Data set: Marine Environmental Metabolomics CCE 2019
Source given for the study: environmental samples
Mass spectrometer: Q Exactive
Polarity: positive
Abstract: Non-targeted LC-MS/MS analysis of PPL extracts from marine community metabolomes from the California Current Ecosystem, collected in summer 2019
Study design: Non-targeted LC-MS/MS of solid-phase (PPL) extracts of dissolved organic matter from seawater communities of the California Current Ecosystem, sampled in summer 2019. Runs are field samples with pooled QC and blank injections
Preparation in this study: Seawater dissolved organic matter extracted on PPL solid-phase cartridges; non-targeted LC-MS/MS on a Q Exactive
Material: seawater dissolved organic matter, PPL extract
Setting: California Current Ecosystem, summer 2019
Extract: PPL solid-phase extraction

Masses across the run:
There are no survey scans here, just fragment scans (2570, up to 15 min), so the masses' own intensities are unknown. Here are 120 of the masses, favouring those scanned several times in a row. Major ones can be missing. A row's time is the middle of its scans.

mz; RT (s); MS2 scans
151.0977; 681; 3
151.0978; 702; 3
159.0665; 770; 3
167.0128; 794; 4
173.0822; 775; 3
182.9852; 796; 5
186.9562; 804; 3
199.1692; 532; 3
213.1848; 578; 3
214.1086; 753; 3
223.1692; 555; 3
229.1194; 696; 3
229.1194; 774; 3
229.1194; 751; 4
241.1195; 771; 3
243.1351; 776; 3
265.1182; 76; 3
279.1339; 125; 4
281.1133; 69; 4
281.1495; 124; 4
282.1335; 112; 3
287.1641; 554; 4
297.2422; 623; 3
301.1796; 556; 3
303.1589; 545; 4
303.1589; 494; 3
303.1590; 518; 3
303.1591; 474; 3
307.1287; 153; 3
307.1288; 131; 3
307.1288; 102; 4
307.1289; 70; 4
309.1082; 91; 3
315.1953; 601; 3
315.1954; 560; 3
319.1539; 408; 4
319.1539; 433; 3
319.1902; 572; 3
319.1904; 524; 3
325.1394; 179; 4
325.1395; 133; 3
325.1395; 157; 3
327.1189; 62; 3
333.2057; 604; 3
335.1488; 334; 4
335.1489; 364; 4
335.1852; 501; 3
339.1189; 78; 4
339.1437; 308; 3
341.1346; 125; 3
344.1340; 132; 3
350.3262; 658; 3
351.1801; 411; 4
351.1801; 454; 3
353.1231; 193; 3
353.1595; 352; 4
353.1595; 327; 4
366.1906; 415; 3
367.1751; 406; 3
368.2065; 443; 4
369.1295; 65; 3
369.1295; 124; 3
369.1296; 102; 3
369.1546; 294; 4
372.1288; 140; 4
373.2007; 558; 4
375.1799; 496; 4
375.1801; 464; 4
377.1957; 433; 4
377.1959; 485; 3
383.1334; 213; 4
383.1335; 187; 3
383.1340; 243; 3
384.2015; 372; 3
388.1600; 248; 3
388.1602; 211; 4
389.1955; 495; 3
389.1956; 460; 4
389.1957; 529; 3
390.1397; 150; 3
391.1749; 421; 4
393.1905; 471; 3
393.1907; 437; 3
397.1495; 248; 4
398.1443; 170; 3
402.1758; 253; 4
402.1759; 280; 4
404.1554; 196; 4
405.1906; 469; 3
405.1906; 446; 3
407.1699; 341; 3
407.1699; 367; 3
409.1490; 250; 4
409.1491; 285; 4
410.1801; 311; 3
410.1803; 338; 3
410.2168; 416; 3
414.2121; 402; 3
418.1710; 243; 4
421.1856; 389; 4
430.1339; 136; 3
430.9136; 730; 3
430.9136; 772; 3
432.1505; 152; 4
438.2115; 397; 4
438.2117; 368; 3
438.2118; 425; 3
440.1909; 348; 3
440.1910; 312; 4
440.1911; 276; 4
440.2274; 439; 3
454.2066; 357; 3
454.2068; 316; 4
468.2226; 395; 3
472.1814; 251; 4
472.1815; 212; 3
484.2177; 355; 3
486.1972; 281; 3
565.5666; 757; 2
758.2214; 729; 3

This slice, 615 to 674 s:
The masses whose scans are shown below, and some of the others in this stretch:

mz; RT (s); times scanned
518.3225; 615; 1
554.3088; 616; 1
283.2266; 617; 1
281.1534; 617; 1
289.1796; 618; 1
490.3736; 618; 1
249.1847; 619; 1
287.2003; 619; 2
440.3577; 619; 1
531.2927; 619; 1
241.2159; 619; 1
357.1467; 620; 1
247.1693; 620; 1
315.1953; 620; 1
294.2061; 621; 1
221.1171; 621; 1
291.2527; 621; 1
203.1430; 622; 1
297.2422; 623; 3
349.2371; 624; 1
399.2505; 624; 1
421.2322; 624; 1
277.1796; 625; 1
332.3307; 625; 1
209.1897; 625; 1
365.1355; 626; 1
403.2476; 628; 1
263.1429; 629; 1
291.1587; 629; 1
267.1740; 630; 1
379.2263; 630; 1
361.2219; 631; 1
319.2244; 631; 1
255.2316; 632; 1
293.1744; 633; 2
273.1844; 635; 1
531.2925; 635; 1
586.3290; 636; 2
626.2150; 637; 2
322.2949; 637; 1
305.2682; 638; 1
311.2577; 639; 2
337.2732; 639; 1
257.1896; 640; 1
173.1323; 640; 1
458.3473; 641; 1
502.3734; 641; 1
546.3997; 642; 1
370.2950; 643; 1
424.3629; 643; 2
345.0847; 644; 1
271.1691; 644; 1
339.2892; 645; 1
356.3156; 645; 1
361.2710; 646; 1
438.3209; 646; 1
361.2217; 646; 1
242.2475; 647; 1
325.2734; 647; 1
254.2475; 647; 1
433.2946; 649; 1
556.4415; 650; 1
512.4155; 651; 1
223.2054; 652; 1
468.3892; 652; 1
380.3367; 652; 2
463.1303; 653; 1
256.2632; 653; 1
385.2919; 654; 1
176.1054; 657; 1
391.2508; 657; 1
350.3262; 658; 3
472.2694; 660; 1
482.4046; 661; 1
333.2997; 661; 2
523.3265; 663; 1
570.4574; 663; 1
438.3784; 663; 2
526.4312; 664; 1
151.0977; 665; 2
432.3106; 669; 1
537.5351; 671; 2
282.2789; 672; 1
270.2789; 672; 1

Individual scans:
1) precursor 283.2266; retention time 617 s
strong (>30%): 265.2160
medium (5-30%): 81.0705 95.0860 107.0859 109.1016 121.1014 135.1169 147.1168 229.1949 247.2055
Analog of FA 18:2;O; mass difference -14.0157, -CH2. Formula C17H30O3, [M+H]+. Suggests one CH2 fewer (demethylated form or lower homolog). The formula is firmer than the structure.
Peak assignments: m/z 265.2160 C17H29O2+ loss of H2O; m/z 247.2055 C17H27O+ loss of 2 H2O; m/z 229.1949 C17H25+ loss of 3 H2O; m/z 147.1168 C11H15+; m/z 135.1169 C10H15+; m/z 121.1014 C9H13+; m/z 109.1016 C8H13+; m/z 107.0859 C8H11+; m/z 95.0860 C7H11+; m/z 81.0705 C6H9+

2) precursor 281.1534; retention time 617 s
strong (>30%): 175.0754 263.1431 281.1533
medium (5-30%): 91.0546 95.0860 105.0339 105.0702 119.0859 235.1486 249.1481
The ion is C19H21O2+.
Peak assignments: m/z 281.1533 C19H21O2+ precursor; m/z 263.1431 C19H19O+ loss of H2O; m/z 235.1486 C18H19+ loss of CH2O2; m/z 175.0754 C11H11O2+; m/z 119.0859 C9H11+; m/z 105.0702 C8H9+; m/z 105.0339 C7H5O+; m/z 95.0860 C7H11+; m/z 91.0546 C7H7+

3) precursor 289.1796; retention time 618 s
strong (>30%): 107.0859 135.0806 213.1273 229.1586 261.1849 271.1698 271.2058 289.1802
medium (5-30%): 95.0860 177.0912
The ion is C18H25O3+.
Peak assignments: m/z 289.1802 C18H25O3+ precursor; m/z 271.1698 C18H23O2+ loss of H2O; m/z 261.1849 C17H25O2+ loss of CO; m/z 229.1586 C16H21O+ loss of C2H4O2; m/z 213.1273 C15H17O+ loss of C3H8O2; m/z 177.0912 C11H13O2+; m/z 135.0806 C9H11O+; m/z 107.0859 C8H11+; m/z 95.0860 C7H11+

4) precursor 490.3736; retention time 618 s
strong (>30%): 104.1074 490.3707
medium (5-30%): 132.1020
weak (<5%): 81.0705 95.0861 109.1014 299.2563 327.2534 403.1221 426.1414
By mass alone: 132.1020 C6H14NO2+, 104.1074 C5H14NO+. Commonly read as 104.1074 (choline), though other structures fit. Formula candidates: C26H52NO7+, score 0.72.

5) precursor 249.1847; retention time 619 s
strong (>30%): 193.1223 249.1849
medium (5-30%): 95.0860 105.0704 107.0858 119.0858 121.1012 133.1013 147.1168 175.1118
The ion is C16H25O2+. Possibly formed in the source.
Peak assignments: m/z 249.1849 C16H25O2+ precursor; m/z 193.1223 C12H17O2+ loss of C4H8; m/z 175.1118 C12H15O+ loss of C4H10O; m/z 147.1168 C11H15+; m/z 121.1012 C9H13+; m/z 119.0858 C9H11+; m/z 107.0858 C8H11+; m/z 105.0704 C8H9+; m/z 95.0860 C7H11+

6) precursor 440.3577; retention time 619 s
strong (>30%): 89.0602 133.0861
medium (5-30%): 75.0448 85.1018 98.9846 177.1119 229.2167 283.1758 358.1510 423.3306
C22H50NO7+; most likely C22H46O7 as [M+NH4]+. No structure assigned.
Structure candidates for C22H46O7 [M+NH4]+, most likely first: CCCCCCCCCCOCCOCCOCCOCCOCCOCCO, p=44%; CC(C)CCCCCCCOCCOCCOCCOCCOCCOCCO, p=5%; other, p=51%
Peak assignments: m/z 283.1758 C12H27O7+; m/z 229.2167 C14H29O2+; m/z 177.1119 C8H17O4+; m/z 89.0602 C4H9O2+; m/z 85.1018 C6H13+; m/z 75.0448 C3H7O2+

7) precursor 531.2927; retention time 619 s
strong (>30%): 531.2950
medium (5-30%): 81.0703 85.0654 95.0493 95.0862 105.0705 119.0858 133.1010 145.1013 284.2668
Tentative composition C28H44NaO8+.
Peak assignments: m/z 531.2950 C28H44NaO8+ precursor; m/z 119.0858 C9H11+; m/z 105.0705 C8H9+; m/z 95.0862 C7H11+; m/z 95.0493 C6H7O+; m/z 85.0654 C5H9O+; m/z 81.0703 C6H9+

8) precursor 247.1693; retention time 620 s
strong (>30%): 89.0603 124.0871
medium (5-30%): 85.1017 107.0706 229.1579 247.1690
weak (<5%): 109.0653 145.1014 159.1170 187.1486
The ion is C16H23O2+.

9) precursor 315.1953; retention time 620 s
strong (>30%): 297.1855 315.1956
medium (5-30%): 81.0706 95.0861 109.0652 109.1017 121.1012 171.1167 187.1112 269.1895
The ion is C20H27O3+.
Peak assignments: m/z 315.1956 C20H27O3+ precursor; m/z 297.1855 C20H25O2+ loss of H2O; m/z 121.1012 C9H13+; m/z 109.1017 C8H13+; m/z 109.0652 C7H9O+; m/z 95.0861 C7H11+; m/z 81.0706 C6H9+

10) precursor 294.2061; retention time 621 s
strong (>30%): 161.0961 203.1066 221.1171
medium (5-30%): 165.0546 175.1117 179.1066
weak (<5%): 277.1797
The ion is C17H28NO3+. Likely class: Benzene and substituted derivatives.
Peak assignments: m/z 221.1171 C13H17O3+ loss of C4H11N; m/z 179.1066 C11H15O2+; m/z 175.1117 C12H15O+; m/z 165.0546 C9H9O3+; m/z 161.0961 C11H13O+

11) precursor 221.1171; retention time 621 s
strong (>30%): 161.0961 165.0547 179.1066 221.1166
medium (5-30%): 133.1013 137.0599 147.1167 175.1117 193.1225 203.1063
The ion is C13H17O3+.
Peak assignments: m/z 221.1166 C13H17O3+ precursor; m/z 203.1063 C13H15O2+ loss of H2O; m/z 193.1225 C12H17O2+ loss of CO; m/z 179.1066 C11H15O2+ loss of C2H2O; m/z 175.1117 C12H15O+ loss of CH2O2; m/z 165.0547 C9H9O3+ loss of C4H8; m/z 161.0961 C11H13O+ loss of C2H4O2; m/z 147.1167 C11H15+ loss of C2H2O3; m/z 137.0599 C8H9O2+ loss of C5H8O

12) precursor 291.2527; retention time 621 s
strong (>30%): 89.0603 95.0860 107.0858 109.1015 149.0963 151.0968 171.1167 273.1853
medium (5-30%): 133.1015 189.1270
[M+H]+ of C16H34O4; a weak lead is 2-[2-(2-decoxyethoxy)ethoxy]ethanol, CCCCCCCCCCOCCOCCOCCO or something close to it.
Structure candidates for C16H34O4 [M+H]+, most likely first: 2-[2-(2-decoxyethoxy)ethoxy]ethanol, CCCCCCCCCCOCCOCCOCCO, p=41%; other, p=59%
Peak assignments: m/z 151.0968 C6H15O4+; m/z 109.1015 C8H13+; m/z 107.0858 C8H11+; m/z 95.0860 C7H11+

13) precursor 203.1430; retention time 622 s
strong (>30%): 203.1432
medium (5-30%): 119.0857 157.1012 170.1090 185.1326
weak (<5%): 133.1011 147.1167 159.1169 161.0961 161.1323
The ion is C14H19O+.
Peak assignments: m/z 203.1432 C14H19O+ precursor; m/z 185.1326 C14H17+ loss of H2O; m/z 170.1090 C13H14+•; m/z 161.1323 C12H17+ loss of C2H2O; m/z 161.0961 C11H13O+ loss of C3H6; m/z 147.1167 C11H15+ loss of C3H4O; m/z 119.0857 C9H11+ loss of C5H8O

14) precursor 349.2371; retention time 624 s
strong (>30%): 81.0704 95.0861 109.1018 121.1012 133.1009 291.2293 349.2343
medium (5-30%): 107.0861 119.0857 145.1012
The ion is C21H33O4+.
Peak assignments: m/z 349.2343 C21H33O4+ precursor; m/z 121.1012 C9H13+; m/z 119.0857 C9H11+; m/z 109.1018 C8H13+; m/z 107.0861 C8H11+; m/z 95.0861 C7H11+; m/z 81.0704 C6H9+

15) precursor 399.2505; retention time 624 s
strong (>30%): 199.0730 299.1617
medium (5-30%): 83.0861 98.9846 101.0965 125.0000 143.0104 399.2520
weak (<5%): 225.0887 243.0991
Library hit: Tri(butoxyethyl)phosphate; C18H39O7P; [M+H]+; CCCCOCCOP(=O)(OCCOCCCC)OCCOCCCC. A positional isomer or stereoisomer could give the same spectrum. Class: Organic acids and derivatives / Organic phosphoric acids and derivatives.
Peak assignments: m/z 399.2520 C18H40O7P+ precursor; m/z 299.1617 C12H28O6P+ from *OP(=O)(OCCOCCCC)OCCOCCCC; m/z 243.0991 C8H20O6P+; m/z 225.0887 C8H18O5P+; m/z 199.0730 C6H16O5P+; m/z 143.0104 C2H8O5P+; m/z 125.0000 C2H6O4P+; m/z 101.0965 C6H13O+ from *CCOCCCC; m/z 98.9846 H4O4P+; m/z 83.0861 C6H11+

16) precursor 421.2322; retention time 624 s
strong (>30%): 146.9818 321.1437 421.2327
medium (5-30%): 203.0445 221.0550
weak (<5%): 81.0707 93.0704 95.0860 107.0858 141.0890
Comes out with scan 15, and together they fit one molecule, C18H39O7P, as [M+H]+ there and [M+Na]+ here. That would make the ion C18H39NaO7P+.
Structure candidates for C18H39O7P [M+Na]+, most likely first: Tri(butoxyethyl)phosphate, CCCCOCCOP(=O)(OCCOCCCC)OCCOCCCC, p=17%; other, p=83%
Peak assignments: m/z 421.2327 C18H39NaO7P+ precursor; m/z 321.1437 C12H27NaO6P+; m/z 221.0550 C6H15NaO5P+; m/z 203.0445 C6H13NaO4P+; m/z 146.9818 C2H5NaO4P+; m/z 141.0890 C6H14NaO2+

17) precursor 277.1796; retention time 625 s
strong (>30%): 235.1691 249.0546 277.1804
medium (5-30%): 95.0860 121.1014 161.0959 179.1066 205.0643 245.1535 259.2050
The ion is C17H25O3+.
Peak assignments: m/z 277.1804 C17H25O3+ precursor; m/z 245.1535 C16H21O2+ loss of CH4O; m/z 235.1691 C15H23O2+ loss of C2H2O; m/z 179.1066 C11H15O2+ loss of C6H10O; m/z 161.0959 C11H13O+; m/z 121.1014 C9H13+; m/z 95.0860 C7H11+

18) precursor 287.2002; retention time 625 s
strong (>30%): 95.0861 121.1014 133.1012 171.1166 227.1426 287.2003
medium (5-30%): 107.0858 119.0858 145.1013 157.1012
The ion is C19H27O2+.
Peak assignments: m/z 287.2003 C19H27O2+ precursor; m/z 121.1014 C9H13+; m/z 119.0858 C9H11+; m/z 107.0858 C8H11+; m/z 95.0861 C7H11+

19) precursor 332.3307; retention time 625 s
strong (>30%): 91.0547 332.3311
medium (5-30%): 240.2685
[M]+ of C23H42N: Benzyl-dimethyl-tetradecylammonium, CCCCCCCCCCCCCC[N+](C)(C)Cc1ccccc1, or an isomer much like it.
Peak assignments: m/z 332.3311 C23H42N+ precursor; m/z 240.2685 C16H34N+ loss of C7H8; m/z 91.0547 C7H7+

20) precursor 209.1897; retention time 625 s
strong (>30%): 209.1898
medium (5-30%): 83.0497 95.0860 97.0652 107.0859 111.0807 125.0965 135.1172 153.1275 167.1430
The ion is C14H25O+.
Peak assignments: m/z 209.1898 C14H25O+ precursor; m/z 167.1430 C11H19O+ loss of C3H6; m/z 153.1275 C10H17O+ loss of C4H8; m/z 135.1172 C10H15+ loss of C4H10O; m/z 125.0965 C8H13O+ loss of C6H12; m/z 111.0807 C7H11O+ loss of C7H14; m/z 107.0859 C8H11+; m/z 97.0652 C6H9O+; m/z 95.0860 C7H11+; m/z 83.0497 C5H7O+

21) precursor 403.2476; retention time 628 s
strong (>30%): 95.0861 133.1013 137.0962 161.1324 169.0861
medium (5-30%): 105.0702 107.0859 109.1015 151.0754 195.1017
The ion is C24H35O5+.
Peak assignments: m/z 195.1017 C11H15O3+; m/z 169.0861 C9H13O3+; m/z 161.1324 C12H17+; m/z 151.0754 C9H11O2+; m/z 137.0962 C9H13O+; m/z 109.1015 C8H13+; m/z 107.0859 C8H11+; m/z 105.0702 C8H9+; m/z 95.0861 C7H11+

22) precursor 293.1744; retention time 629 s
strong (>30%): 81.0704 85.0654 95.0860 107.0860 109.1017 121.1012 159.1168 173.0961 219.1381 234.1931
The ion is C17H25O4+.
Peak assignments: m/z 219.1381 C14H19O2+ loss of C3H6O2; m/z 121.1012 C9H13+; m/z 109.1017 C8H13+; m/z 107.0860 C8H11+; m/z 95.0860 C7H11+; m/z 85.0654 C5H9O+; m/z 81.0704 C6H9+

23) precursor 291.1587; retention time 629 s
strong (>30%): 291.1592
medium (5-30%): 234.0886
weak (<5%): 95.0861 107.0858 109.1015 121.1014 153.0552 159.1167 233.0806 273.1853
C17H23O4+; most likely C17H22O4 as [M+H]+. No structure assigned.
Peak assignments: m/z 291.1592 C17H23O4+ precursor; m/z 234.0886 C13H14O4+•; m/z 233.0806 C13H13O4+ loss of C4H10; m/z 153.0552 C8H9O3+; m/z 121.1014 C9H13+; m/z 109.1015 C8H13+; m/z 107.0858 C8H11+; m/z 95.0861 C7H11+

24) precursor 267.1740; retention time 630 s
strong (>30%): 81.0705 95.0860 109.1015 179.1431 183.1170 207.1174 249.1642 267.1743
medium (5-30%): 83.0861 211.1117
The ion is C19H23O+.
Peak assignments: m/z 267.1743 C19H23O+ precursor; m/z 249.1642 C19H21+ loss of H2O; m/z 211.1117 C15H15O+ loss of C4H8; m/z 207.1174 C16H15+ loss of C3H8O; m/z 183.1170 C14H15+ loss of C5H8O; m/z 179.1431 C12H19O+ loss of C7H4; m/z 109.1015 C8H13+; m/z 95.0860 C7H11+; m/z 83.0861 C6H11+; m/z 81.0705 C6H9+

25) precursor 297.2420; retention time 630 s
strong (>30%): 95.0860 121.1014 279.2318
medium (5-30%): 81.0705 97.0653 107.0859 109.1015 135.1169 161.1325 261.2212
The ion is C18H33O3+.
Peak assignments: m/z 279.2318 C18H31O2+ loss of H2O; m/z 261.2212 C18H29O+ loss of 2 H2O; m/z 161.1325 C12H17+; m/z 135.1169 C10H15+; m/z 121.1014 C9H13+; m/z 109.1015 C8H13+; m/z 107.0859 C8H11+; m/z 97.0653 C6H9O+; m/z 95.0860 C7H11+; m/z 81.0705 C6H9+

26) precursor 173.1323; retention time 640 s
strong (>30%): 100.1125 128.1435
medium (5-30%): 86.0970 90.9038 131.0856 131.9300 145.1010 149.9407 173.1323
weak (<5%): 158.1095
Tentative composition C13H17+. The call may need more than this one scan. Much of the strong signal is not assigned to this ion.

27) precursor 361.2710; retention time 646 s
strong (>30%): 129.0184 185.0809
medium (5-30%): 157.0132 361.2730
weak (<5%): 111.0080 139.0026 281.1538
The ion is C21H38NaO3+. This ion alone may not settle the call. Much of the strong signal is not assigned to this ion.

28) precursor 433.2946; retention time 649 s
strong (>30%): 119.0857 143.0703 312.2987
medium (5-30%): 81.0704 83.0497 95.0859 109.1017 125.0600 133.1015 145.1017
By mass alone: 143.0703 C7H11O3+, 125.0600 C7H9O2+, 119.0857 C9H11+, 109.1017 C8H13+, 95.0859 C7H11+, 83.0497 C5H7O+, 81.0704 C6H9+.

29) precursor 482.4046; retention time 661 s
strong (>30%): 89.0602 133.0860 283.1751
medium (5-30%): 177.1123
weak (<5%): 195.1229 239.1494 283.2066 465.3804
C25H56NO7+; most likely C25H52O7 as [M+NH4]+. No structure assigned. Likely class: Organooxygen compounds.
Structure candidates for C25H52O7 [M+NH4]+, most likely first: CCCCCCCCCCCCCOCCOCCOCCOCCOCCOCCO, p=27%; CCCCCCCCCCCC(C)OCCOCCOCCOCCOCCOCCO (in silico), p=8%; other, p=65%
Peak assignments: m/z 283.1751 C12H27O7+

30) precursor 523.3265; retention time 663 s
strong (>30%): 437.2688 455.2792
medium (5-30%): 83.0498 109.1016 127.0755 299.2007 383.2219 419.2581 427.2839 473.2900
C29H47O8+; most likely C29H46O8 as [M+H]+. No structure assigned.
Peak assignments: m/z 473.2900 C28H41O6+; m/z 455.2792 C28H39O5+; m/z 437.2688 C28H37O4+; m/z 427.2839 C27H39O4+; m/z 419.2581 C28H35O3+; m/z 299.2007 C20H27O2+; m/z 127.0755 C7H11O2+; m/z 109.1016 C8H13+; m/z 83.0498 C5H7O+

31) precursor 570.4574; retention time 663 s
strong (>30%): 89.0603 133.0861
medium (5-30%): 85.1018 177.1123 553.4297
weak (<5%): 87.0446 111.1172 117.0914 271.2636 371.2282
C29H64NO9+; most likely C29H60O9 as [M+NH4]+. No structure assigned. Likely class: Organooxygen compounds.
Structure candidates for C29H60O9 [M+NH4]+, most likely first: CCCCCCCCCCCCCOCCOCCOCCOCCOCCOCCOCCOCCO, p=24%; CCCCCCCCCCCCOCCOCCOCCOCCOCCOCCOCCOCCOC, p=4%; CC(C)CCCCCCCCCCOCCOCCOCCOCCOCCOCCOCCOCCO, p=3%; other, p=69%
Peak assignments: m/z 271.2636 C17H35O2+; m/z 177.1123 C8H17O4+; m/z 117.0914 C6H13O2+; m/z 89.0603 C4H9O2+; m/z 85.1018 C6H13+

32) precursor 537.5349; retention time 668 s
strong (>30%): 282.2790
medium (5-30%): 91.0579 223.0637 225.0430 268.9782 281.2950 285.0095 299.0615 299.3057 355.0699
[M+H]+ of C34H68N2O2; a weak lead is N-[2-(hexadecanoylamino)ethyl]hexadecanamide, CCCCCCCCCCCCCCCC(=O)NCCNC(=O)CCCCCCCCCCCCCCC or something close to it. Likely class: Fatty Acyls.
Peak assignments: m/z 299.3057 C18H39N2O+; m/z 282.2790 C18H36NO+; m/z 281.2950 C18H37N2+

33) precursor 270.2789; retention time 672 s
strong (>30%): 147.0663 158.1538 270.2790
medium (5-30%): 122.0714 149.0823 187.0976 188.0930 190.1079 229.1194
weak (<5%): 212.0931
The ion is C17H36NO+. This scan alone may not settle the call.

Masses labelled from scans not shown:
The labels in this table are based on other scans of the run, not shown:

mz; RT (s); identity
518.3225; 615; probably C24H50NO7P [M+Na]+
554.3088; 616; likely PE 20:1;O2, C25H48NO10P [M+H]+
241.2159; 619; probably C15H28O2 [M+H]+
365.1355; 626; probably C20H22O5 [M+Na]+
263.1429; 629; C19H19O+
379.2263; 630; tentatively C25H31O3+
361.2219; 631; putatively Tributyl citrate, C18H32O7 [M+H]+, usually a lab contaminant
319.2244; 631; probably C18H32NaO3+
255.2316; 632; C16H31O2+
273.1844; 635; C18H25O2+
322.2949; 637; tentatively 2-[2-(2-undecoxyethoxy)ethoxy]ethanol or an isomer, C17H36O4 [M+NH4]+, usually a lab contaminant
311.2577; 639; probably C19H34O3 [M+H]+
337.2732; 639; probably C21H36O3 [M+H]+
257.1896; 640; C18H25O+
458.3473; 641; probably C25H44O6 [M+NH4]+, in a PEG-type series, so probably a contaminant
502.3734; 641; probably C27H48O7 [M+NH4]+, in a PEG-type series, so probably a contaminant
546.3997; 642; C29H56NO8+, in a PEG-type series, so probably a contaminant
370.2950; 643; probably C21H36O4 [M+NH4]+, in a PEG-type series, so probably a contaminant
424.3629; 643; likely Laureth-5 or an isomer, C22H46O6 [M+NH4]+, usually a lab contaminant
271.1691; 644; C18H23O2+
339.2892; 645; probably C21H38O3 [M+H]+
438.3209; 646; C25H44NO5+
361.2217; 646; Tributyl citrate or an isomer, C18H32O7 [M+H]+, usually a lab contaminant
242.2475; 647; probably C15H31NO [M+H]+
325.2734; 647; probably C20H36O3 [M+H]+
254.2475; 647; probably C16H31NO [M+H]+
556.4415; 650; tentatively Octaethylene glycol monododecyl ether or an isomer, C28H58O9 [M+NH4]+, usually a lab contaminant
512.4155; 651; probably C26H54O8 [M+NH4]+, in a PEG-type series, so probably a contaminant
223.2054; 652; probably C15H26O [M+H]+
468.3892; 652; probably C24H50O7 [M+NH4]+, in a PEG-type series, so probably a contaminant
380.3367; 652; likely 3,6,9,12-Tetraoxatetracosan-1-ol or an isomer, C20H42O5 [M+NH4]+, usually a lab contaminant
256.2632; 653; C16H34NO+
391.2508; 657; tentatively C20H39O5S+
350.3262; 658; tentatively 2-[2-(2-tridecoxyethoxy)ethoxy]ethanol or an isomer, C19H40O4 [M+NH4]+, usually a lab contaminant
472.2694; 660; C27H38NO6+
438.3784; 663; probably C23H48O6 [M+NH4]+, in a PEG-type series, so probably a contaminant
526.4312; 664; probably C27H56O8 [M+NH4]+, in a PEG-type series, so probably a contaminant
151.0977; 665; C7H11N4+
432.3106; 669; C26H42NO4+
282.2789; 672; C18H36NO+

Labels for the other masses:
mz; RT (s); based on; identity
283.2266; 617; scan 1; probably C17H30O3 [M+H]+
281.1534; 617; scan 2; C19H21O2+
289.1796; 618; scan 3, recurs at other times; C18H25O3+ (perhaps background, or a peak's tail)
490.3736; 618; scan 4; no label
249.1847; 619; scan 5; C16H25O2+
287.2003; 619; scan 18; C19H27O2+
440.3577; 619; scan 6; probably C22H46O7 [M+NH4]+
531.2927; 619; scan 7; tentatively C28H44NaO8+
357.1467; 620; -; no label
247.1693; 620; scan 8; probably C16H23O2+
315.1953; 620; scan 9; C20H27O3+
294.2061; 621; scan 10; C17H28NO3+
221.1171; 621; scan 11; C13H17O3+
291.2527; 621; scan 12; tentatively 2-[2-(2-decoxyethoxy)ethoxy]ethanol or an isomer, C16H34O4 [M+H]+, usually a lab contaminant
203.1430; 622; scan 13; C14H19O+
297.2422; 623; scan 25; C18H33O3+
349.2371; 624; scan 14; C21H33O4+
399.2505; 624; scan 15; putatively Tri(butoxyethyl)phosphate, C18H39O7P [M+H]+, usually a lab contaminant
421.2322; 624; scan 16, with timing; probably [M+Na]+ of the molecule that gives 399.2505 (putatively Tri(butoxyethyl)phosphate), usually a lab contaminant
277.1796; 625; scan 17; C17H25O3+
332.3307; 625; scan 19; Benzyl-dimethyl-tetradecylammonium or an isomer, C23H42N [M]+, usually a lab contaminant
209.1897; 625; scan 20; C14H25O+
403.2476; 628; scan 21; C24H35O5+
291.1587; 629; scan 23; probably C17H22O4 [M+H]+
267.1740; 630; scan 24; C19H23O+
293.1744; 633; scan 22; C17H25O4+
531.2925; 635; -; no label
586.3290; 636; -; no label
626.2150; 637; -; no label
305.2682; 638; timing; probably [M+H]+ of the molecule that gives 322.2949 (tentatively 2-[2-(2-undecoxyethoxy)ethoxy]ethanol or an isomer), usually a lab contaminant
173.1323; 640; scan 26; tentatively C13H17+ (the spectrum may be mixed)
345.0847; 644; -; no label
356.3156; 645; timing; probably [M+NH4]+ of the molecule that gives 339.2892 (C21H38O3)
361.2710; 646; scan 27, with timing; probably [M+Na]+ of the molecule that gives 339.2892 (C21H38O3)
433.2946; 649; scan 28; no label
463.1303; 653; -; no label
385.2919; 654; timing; probably [M+Na]+ of the molecule that gives 380.3367 (likely 3,6,9,12-Tetraoxatetracosan-1-ol or an isomer), usually a lab contaminant
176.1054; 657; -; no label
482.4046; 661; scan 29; probably C25H52O7 [M+NH4]+, in a PEG-type series, so probably a contaminant
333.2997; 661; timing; probably [M+H]+ of the molecule that gives 350.3262 (tentatively 2-[2-(2-tridecoxyethoxy)ethoxy]ethanol or an isomer), usually a lab contaminant
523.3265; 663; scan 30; probably C29H46O8 [M+H]+
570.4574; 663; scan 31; probably C29H60O9 [M+NH4]+, in a PEG-type series, so probably a contaminant
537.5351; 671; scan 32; tentatively N-[2-(hexadecanoylamino)ethyl]hexadecanamide or an isomer, C34H68N2O2 [M+H]+, usually a lab contaminant
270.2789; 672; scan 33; probably C17H36NO+

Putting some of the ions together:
- At 624 s, 2 masses probably come from one molecule, putatively Tri(butoxyethyl)phosphate (C18H39O7P), usually a lab contaminant: 399.2505 [M+H]+ and 421.2322 [M+Na]+.
- At 637 s, 2 masses probably come from one molecule, tentatively 2-[2-(2-undecoxyethoxy)ethoxy]ethanol or an isomer (C17H36O4), usually a lab contaminant: 322.2949 [M+NH4]+ and 305.2682 [M+H]+.
- At 645 s, 3 masses probably come from one molecule, C21H38O3: 339.2892 [M+H]+, 361.2710 [M+Na]+ and 356.3156 [M+NH4]+.
- At 652 s, 2 masses probably come from one molecule, likely 3,6,9,12-Tetraoxatetracosan-1-ol or an isomer (C20H42O5), usually a lab contaminant: 380.3367 [M+NH4]+ and 385.2919 [M+Na]+.
- At 658 s, 2 masses probably come from one molecule, tentatively 2-[2-(2-tridecoxyethoxy)ethoxy]ethanol or an isomer (C19H40O4), usually a lab contaminant: 350.3262 [M+NH4]+ and 333.2997 [M+H]+.